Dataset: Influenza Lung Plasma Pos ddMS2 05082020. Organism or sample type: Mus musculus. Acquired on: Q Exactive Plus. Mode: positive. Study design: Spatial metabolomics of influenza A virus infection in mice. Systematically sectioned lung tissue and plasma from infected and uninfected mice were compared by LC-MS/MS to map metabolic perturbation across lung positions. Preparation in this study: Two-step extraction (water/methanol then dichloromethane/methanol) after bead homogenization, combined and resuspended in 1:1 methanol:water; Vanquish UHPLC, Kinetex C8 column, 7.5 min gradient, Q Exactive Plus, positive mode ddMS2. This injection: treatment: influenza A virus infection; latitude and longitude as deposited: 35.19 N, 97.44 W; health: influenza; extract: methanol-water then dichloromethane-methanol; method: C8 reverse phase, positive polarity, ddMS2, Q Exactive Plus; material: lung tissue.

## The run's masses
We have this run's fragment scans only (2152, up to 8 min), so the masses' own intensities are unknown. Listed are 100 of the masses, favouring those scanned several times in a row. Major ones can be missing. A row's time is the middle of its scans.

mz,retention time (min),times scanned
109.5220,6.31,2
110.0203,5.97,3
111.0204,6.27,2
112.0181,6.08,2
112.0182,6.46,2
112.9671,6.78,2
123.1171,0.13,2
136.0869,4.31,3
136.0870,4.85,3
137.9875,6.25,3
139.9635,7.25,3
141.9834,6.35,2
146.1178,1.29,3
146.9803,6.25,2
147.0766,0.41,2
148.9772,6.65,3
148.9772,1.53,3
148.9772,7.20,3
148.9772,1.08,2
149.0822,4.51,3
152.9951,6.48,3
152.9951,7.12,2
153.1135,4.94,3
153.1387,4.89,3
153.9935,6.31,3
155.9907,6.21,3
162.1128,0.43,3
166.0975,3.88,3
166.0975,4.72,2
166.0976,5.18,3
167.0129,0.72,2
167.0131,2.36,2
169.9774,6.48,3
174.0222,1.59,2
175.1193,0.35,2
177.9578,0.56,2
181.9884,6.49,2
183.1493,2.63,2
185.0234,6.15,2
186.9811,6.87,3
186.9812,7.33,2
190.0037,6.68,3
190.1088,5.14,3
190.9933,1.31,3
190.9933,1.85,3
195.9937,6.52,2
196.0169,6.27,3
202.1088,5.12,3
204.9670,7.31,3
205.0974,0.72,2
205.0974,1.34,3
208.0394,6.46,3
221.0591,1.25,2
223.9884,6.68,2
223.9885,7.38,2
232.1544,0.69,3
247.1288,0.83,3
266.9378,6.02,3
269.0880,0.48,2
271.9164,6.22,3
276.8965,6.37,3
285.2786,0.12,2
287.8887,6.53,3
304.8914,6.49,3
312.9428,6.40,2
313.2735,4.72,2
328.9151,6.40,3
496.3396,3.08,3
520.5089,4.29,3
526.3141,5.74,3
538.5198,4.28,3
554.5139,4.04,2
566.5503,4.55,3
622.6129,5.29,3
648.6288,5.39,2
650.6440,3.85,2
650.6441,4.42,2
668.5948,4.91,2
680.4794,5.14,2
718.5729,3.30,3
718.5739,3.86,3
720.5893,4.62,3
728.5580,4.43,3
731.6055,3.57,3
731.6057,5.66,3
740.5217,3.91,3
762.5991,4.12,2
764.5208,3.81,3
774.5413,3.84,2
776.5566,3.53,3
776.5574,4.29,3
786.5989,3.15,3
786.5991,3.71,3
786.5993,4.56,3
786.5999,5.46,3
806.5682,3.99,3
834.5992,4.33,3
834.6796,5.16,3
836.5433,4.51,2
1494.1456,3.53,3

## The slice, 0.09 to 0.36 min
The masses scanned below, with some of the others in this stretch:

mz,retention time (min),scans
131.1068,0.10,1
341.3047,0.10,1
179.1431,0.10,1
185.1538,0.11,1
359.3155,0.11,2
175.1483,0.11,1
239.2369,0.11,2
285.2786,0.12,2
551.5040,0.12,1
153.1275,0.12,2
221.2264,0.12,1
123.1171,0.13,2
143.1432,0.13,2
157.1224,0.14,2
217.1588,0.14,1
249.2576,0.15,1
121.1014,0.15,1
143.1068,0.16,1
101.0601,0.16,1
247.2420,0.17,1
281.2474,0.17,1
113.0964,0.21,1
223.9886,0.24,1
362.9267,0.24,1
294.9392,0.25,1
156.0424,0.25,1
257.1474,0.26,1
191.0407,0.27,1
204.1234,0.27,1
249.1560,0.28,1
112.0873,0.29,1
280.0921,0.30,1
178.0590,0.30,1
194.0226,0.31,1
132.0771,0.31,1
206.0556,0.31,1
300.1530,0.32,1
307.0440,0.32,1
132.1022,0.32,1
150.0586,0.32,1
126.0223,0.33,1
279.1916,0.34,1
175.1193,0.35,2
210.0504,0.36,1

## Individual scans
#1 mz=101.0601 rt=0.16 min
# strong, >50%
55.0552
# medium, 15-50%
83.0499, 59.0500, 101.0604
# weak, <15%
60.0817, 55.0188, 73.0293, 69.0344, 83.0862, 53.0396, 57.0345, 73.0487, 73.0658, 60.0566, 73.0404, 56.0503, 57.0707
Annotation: C5H9O2+; most likely C5H8O2 as [M+H]+. No structure assigned. Likely class: Lactones.
Peaks:
  101.0604 precursor
  83.0499 C5H7O+
  73.0293 C3H5O2+
  59.0500 C3H7O+
  55.0552 C4H7+
  55.0188 C3H3O+
Possible structures for C5H8O2 [M+H]+ (probability):
  48% 5-valerolactone, O=C1CCCCO1
  9% pent-2-enoic acid, CCC=CC(=O)O
  5% 4-ethyloxetan-2-one, CCC1CC(=O)O1
  38% none of these

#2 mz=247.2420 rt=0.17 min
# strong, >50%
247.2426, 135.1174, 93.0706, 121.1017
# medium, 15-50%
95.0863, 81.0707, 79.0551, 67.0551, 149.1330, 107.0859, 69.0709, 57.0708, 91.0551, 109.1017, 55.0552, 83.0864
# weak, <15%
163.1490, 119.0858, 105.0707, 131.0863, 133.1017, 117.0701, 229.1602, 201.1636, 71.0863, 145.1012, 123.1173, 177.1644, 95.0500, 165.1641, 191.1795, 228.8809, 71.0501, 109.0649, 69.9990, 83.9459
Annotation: Composition C18H31+; not identified further. Possibly formed in the source.
Peaks:
  247.2426 precursor
  177.1644 C13H21+
  165.1641 C12H21+
  163.1490 C12H19+
  149.1330 C11H17+
  135.1174 C10H15+
  133.1017 C10H13+
  123.1173 C9H15+
  121.1017 C9H13+
  119.0858 C9H11+
  109.1017 C8H13+
  107.0859 C8H11+
  105.0707 C8H9+
  95.0863 C7H11+
  93.0706 C7H9+
  91.0551 C7H7+
  83.0864 C6H11+
  81.0707 C6H9+
  79.0551 C6H7+
  71.0863 C5H11+
  69.0709 C5H9+
  67.0551 C5H7+
  57.0708 C4H9+
  55.0552 C4H7+

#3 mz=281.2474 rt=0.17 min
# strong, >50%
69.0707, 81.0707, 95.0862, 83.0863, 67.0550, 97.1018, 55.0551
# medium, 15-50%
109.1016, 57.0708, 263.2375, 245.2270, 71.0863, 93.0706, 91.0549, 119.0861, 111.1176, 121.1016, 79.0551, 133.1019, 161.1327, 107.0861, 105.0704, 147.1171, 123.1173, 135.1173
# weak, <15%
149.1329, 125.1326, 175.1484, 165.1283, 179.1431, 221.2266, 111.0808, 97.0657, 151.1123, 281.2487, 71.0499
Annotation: Composition C18H33O2+; not identified further.
Peaks:
  281.2487 precursor
  263.2375 C18H31O+
  245.2270 C18H29+
  179.1431 C12H19O+
  165.1283 C11H17O+
  151.1123 C10H15O+
  149.1329 C11H17+
  147.1171 C11H15+
  135.1173 C10H15+
  133.1019 C10H13+
  125.1326 C9H17+
  123.1173 C9H15+
  121.1016 C9H13+
  119.0861 C9H11+
  111.1176 C8H15+
  111.0808 C7H11O+
  109.1016 C8H13+
  107.0861 C8H11+
  105.0704 C8H9+
  97.1018 C7H13+
  97.0657 C6H9O+
  95.0862 C7H11+
  93.0706 C7H9+
  91.0549 C7H7+
  83.0863 C6H11+
  81.0707 C6H9+
  79.0551 C6H7+
  71.0863 C5H11+
  71.0499 C4H7O+
  69.0707 C5H9+
  67.0550 C5H7+
  57.0708 C4H9+
  55.0551 C4H7+

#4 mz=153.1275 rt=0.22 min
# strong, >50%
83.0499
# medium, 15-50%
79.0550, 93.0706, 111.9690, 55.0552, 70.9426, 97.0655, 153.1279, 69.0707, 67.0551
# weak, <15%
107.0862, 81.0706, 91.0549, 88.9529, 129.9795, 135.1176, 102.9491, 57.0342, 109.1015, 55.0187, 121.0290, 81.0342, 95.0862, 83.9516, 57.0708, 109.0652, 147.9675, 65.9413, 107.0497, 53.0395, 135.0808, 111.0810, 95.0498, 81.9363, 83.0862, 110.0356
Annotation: Composition C10H17O+; not identified further.
Peaks:
  153.1279 precursor
  135.1176 C10H15+
  109.1015 C8H13+
  109.0652 C7H9O+
  107.0862 C8H11+
  97.0655 C6H9O+
  95.0862 C7H11+
  93.0706 C7H9+
  91.0549 C7H7+
  83.0499 C5H7O+
  81.0706 C6H9+
  81.0342 C5H5O+
  79.0550 C6H7+
  69.0707 C5H9+
  67.0551 C5H7+
  57.0708 C4H9+
  57.0342 C3H5O+
  55.0552 C4H7+
  55.0187 C3H3O+

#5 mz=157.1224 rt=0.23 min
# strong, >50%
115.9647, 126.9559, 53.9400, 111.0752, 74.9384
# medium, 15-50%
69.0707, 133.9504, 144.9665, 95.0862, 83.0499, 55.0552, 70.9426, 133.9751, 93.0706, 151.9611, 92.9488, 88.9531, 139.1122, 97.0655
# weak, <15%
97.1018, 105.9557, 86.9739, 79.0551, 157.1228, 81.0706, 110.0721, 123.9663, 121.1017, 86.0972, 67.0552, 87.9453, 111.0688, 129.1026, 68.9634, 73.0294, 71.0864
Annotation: Mass differences fit H2O to 139.1122, 2 H2O to 121.1017, C2H4O2 to 97.1018. By mass alone: 110.0721 C5H8N3+, 97.1018 C7H13+, 97.0655 C6H9O+, 95.0862 C7H11+, 86.0972 C5H12N+, 83.0499 C5H7O+, 81.0706 C6H9+, 73.0294 C3H5O2+, 71.0864 C5H11+, 69.0707 C5H9+, 67.0552 C5H7+, 55.0552 C4H7+.

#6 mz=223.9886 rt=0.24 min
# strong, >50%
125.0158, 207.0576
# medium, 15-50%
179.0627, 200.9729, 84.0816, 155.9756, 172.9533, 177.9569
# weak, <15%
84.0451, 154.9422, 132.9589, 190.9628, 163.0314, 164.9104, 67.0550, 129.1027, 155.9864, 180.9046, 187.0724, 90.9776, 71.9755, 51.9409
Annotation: Likely inorganic or metal-containing ion.

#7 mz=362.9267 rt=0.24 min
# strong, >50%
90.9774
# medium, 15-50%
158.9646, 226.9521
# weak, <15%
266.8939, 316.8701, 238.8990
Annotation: Likely salt cluster ion.

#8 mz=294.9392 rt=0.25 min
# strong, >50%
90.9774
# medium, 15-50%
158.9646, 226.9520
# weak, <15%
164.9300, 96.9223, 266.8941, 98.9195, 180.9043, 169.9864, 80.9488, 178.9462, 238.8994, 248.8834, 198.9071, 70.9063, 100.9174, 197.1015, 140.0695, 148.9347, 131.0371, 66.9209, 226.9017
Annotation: Likely salt cluster ion.

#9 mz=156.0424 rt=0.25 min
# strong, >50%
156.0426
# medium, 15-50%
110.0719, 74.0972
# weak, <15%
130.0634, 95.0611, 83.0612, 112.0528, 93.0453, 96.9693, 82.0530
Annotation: By mass alone: 93.0453 C5H5N2+.

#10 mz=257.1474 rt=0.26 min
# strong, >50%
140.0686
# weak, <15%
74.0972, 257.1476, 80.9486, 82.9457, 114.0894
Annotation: Composition C10H22N2NaO4+; not identified further. Likely class: Carboxylic acids and derivatives.
Peaks:
  257.1476 precursor
  140.0686 C5H11NNaO2+
  74.0972 C4H12N+

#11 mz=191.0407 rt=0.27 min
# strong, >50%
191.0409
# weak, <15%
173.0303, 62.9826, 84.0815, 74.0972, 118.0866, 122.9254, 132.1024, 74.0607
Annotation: Mass differences fit H2O to 173.0303.

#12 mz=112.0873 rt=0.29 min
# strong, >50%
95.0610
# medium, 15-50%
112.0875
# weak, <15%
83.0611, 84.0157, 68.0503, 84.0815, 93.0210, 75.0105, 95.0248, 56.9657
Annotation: C5H9N3, seen as [M+H]+; assigned to Histamine, NCCc1c[nH]cn1.
Peaks:
  112.0875 precursor
  95.0610 C5H7N2+
  83.0611 C4H7N2+
Possible structures for C5H9N3 [M+H]+ (probability):
  96% Histamine, NCCc1c[nH]cn1
  4% none of these

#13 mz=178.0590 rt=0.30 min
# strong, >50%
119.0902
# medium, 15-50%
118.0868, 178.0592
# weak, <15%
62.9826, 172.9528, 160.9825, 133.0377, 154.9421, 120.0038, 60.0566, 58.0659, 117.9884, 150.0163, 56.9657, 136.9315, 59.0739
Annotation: Composition C6H9N3NaO2+; not identified further. Some main peaks are unassigned, so the spectrum may be mixed.

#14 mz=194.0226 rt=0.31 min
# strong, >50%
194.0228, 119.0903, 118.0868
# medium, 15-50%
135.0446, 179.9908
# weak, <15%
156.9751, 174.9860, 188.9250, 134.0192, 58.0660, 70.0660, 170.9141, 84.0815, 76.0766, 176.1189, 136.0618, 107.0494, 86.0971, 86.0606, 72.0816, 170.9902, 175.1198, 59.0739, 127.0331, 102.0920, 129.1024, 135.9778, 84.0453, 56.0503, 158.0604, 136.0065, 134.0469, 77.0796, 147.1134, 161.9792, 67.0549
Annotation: By mass alone: 70.0660 C4H8N+, 58.0660 C3H8N+.

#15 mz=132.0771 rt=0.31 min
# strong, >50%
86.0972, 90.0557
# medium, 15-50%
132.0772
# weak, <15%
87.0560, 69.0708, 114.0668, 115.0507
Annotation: Composition C4H10N3O2+; not identified further.

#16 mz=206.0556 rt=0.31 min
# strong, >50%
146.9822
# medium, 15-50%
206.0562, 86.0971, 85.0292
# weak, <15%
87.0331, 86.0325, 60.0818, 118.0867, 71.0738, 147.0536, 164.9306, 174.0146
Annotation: [M+Na]+ of C5H14NO4P, probably Phosphocholine, C[N+](C)(C)CCOP(=O)([O-])O. Likely class: Organic phosphoric acids and derivatives.
Peaks:
  206.0562 precursor
  146.9822 C2H5NaO4P+
  86.0971 C5H12N+
  60.0818 C3H10N+ protonated trimethylamine
Possible structures for C5H14NO4P [M+Na]+ (probability):
  90% Phosphocholine, C[N+](C)(C)CCOP(=O)([O-])O
  10% none of these

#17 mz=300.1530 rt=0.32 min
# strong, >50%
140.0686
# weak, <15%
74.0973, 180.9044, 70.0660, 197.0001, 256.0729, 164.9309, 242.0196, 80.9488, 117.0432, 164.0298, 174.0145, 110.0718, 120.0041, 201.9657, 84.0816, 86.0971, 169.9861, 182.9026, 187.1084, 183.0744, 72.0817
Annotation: By mass alone: 74.0973 C4H12N+, 70.0660 C4H8N+.

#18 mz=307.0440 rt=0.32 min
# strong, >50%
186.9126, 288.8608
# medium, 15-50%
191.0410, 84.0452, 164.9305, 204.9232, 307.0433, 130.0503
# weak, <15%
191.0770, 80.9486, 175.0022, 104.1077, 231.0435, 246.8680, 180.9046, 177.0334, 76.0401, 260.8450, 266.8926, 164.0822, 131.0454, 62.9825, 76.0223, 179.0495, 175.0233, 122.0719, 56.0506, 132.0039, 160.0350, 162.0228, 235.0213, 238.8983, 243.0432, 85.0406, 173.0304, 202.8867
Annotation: Tentative composition C10H12KN4O5+. This ion alone may not settle the call. Some main peaks are unassigned, so the spectrum may be mixed.

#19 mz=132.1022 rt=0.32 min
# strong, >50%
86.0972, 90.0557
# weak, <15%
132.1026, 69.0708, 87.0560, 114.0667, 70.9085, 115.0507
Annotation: Tentatively Leucine, CC(C)CC(N)C(=O)O or a related isomer (C6H13NO2, [M+H]+). Likely class: Carboxylic acids and derivatives.
Peaks:
  132.1026 precursor
  90.0557 C3H8NO2+
  86.0972 C5H12N+

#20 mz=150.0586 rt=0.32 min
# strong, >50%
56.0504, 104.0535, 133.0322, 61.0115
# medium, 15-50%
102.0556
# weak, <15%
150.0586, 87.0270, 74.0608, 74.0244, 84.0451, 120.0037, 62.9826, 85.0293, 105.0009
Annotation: [M+H]+, C5H11NO2S, C(N)(CCSC)C(=O)O, Methionine [level 2]. Belongs to Organic acids and derivatives / Carboxylic acids and derivatives.
Peaks:
  150.0586 precursor
  133.0322 C5H9O2S+
  104.0535 C4H10NS+
  102.0556 C4H8NO2+
  87.0270 C4H7S+
  85.0293 C4H5O2+
  84.0451 C4H6NO+
  74.0608 C3H8NO+
  74.0244 C2H4NO2+
  61.0115 C2H5S+
  56.0504 C3H6N+

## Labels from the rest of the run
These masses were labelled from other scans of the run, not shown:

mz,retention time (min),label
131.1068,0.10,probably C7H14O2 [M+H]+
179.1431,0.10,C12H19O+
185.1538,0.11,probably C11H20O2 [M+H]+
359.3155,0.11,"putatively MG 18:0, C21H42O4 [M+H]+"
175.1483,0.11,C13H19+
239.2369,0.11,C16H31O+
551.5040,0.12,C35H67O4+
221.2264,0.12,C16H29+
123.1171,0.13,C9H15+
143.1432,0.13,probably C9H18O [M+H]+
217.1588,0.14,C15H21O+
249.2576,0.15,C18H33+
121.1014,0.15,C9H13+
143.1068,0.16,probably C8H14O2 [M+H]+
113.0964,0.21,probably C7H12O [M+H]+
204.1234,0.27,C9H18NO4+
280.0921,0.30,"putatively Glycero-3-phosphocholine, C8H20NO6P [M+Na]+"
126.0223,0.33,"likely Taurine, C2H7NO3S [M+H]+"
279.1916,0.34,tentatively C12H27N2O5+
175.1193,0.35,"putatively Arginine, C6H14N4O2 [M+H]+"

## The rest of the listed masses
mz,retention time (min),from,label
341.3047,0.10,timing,probably [M+H-H2O]+ of the molecule that gives 359.3155 (putatively MG 18:0)
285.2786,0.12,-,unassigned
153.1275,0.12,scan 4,C10H17O+
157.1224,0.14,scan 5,unassigned
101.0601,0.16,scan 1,probably C5H8O2 [M+H]+
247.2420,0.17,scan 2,C18H31+
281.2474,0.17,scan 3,C18H33O2+
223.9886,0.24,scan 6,probably an inorganic or metal-containing ion
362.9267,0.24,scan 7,probably a salt cluster ion
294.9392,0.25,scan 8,probably a salt cluster ion
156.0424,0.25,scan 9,unassigned
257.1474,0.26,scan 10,C10H22N2NaO4+
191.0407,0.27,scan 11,unassigned
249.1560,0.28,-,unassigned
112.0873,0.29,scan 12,"Histamine, C5H9N3 [M+H]+"
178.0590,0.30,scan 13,probably C6H9N3NaO2+ (the spectrum may be mixed)
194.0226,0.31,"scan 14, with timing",probably [M+2Na-H]+ of the molecule that gives 150.0586 (putatively Methionine)
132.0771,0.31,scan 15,probably C4H10N3O2+
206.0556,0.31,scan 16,"likely Phosphocholine, C5H14NO4P [M+Na]+"
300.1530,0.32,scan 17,unassigned
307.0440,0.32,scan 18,tentatively C10H12KN4O5+ (the spectrum may be mixed)
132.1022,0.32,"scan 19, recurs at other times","tentatively Leucine or an isomer, C6H13NO2 [M+H]+ (perhaps background, or a peak's tail)"
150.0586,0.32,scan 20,"putatively Methionine, C5H11NO2S [M+H]+"
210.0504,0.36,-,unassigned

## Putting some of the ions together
- At 0.11 min, 2 masses probably come from one molecule, putatively MG 18:0 (C21H42O4): 359.3155 [M+H]+ and 341.3047 [M+H-H2O]+.
- At 0.32 min, 2 masses probably come from one molecule, putatively Methionine (C5H11NO2S): 150.0586 [M+H]+ and 194.0226 [M+2Na-H]+.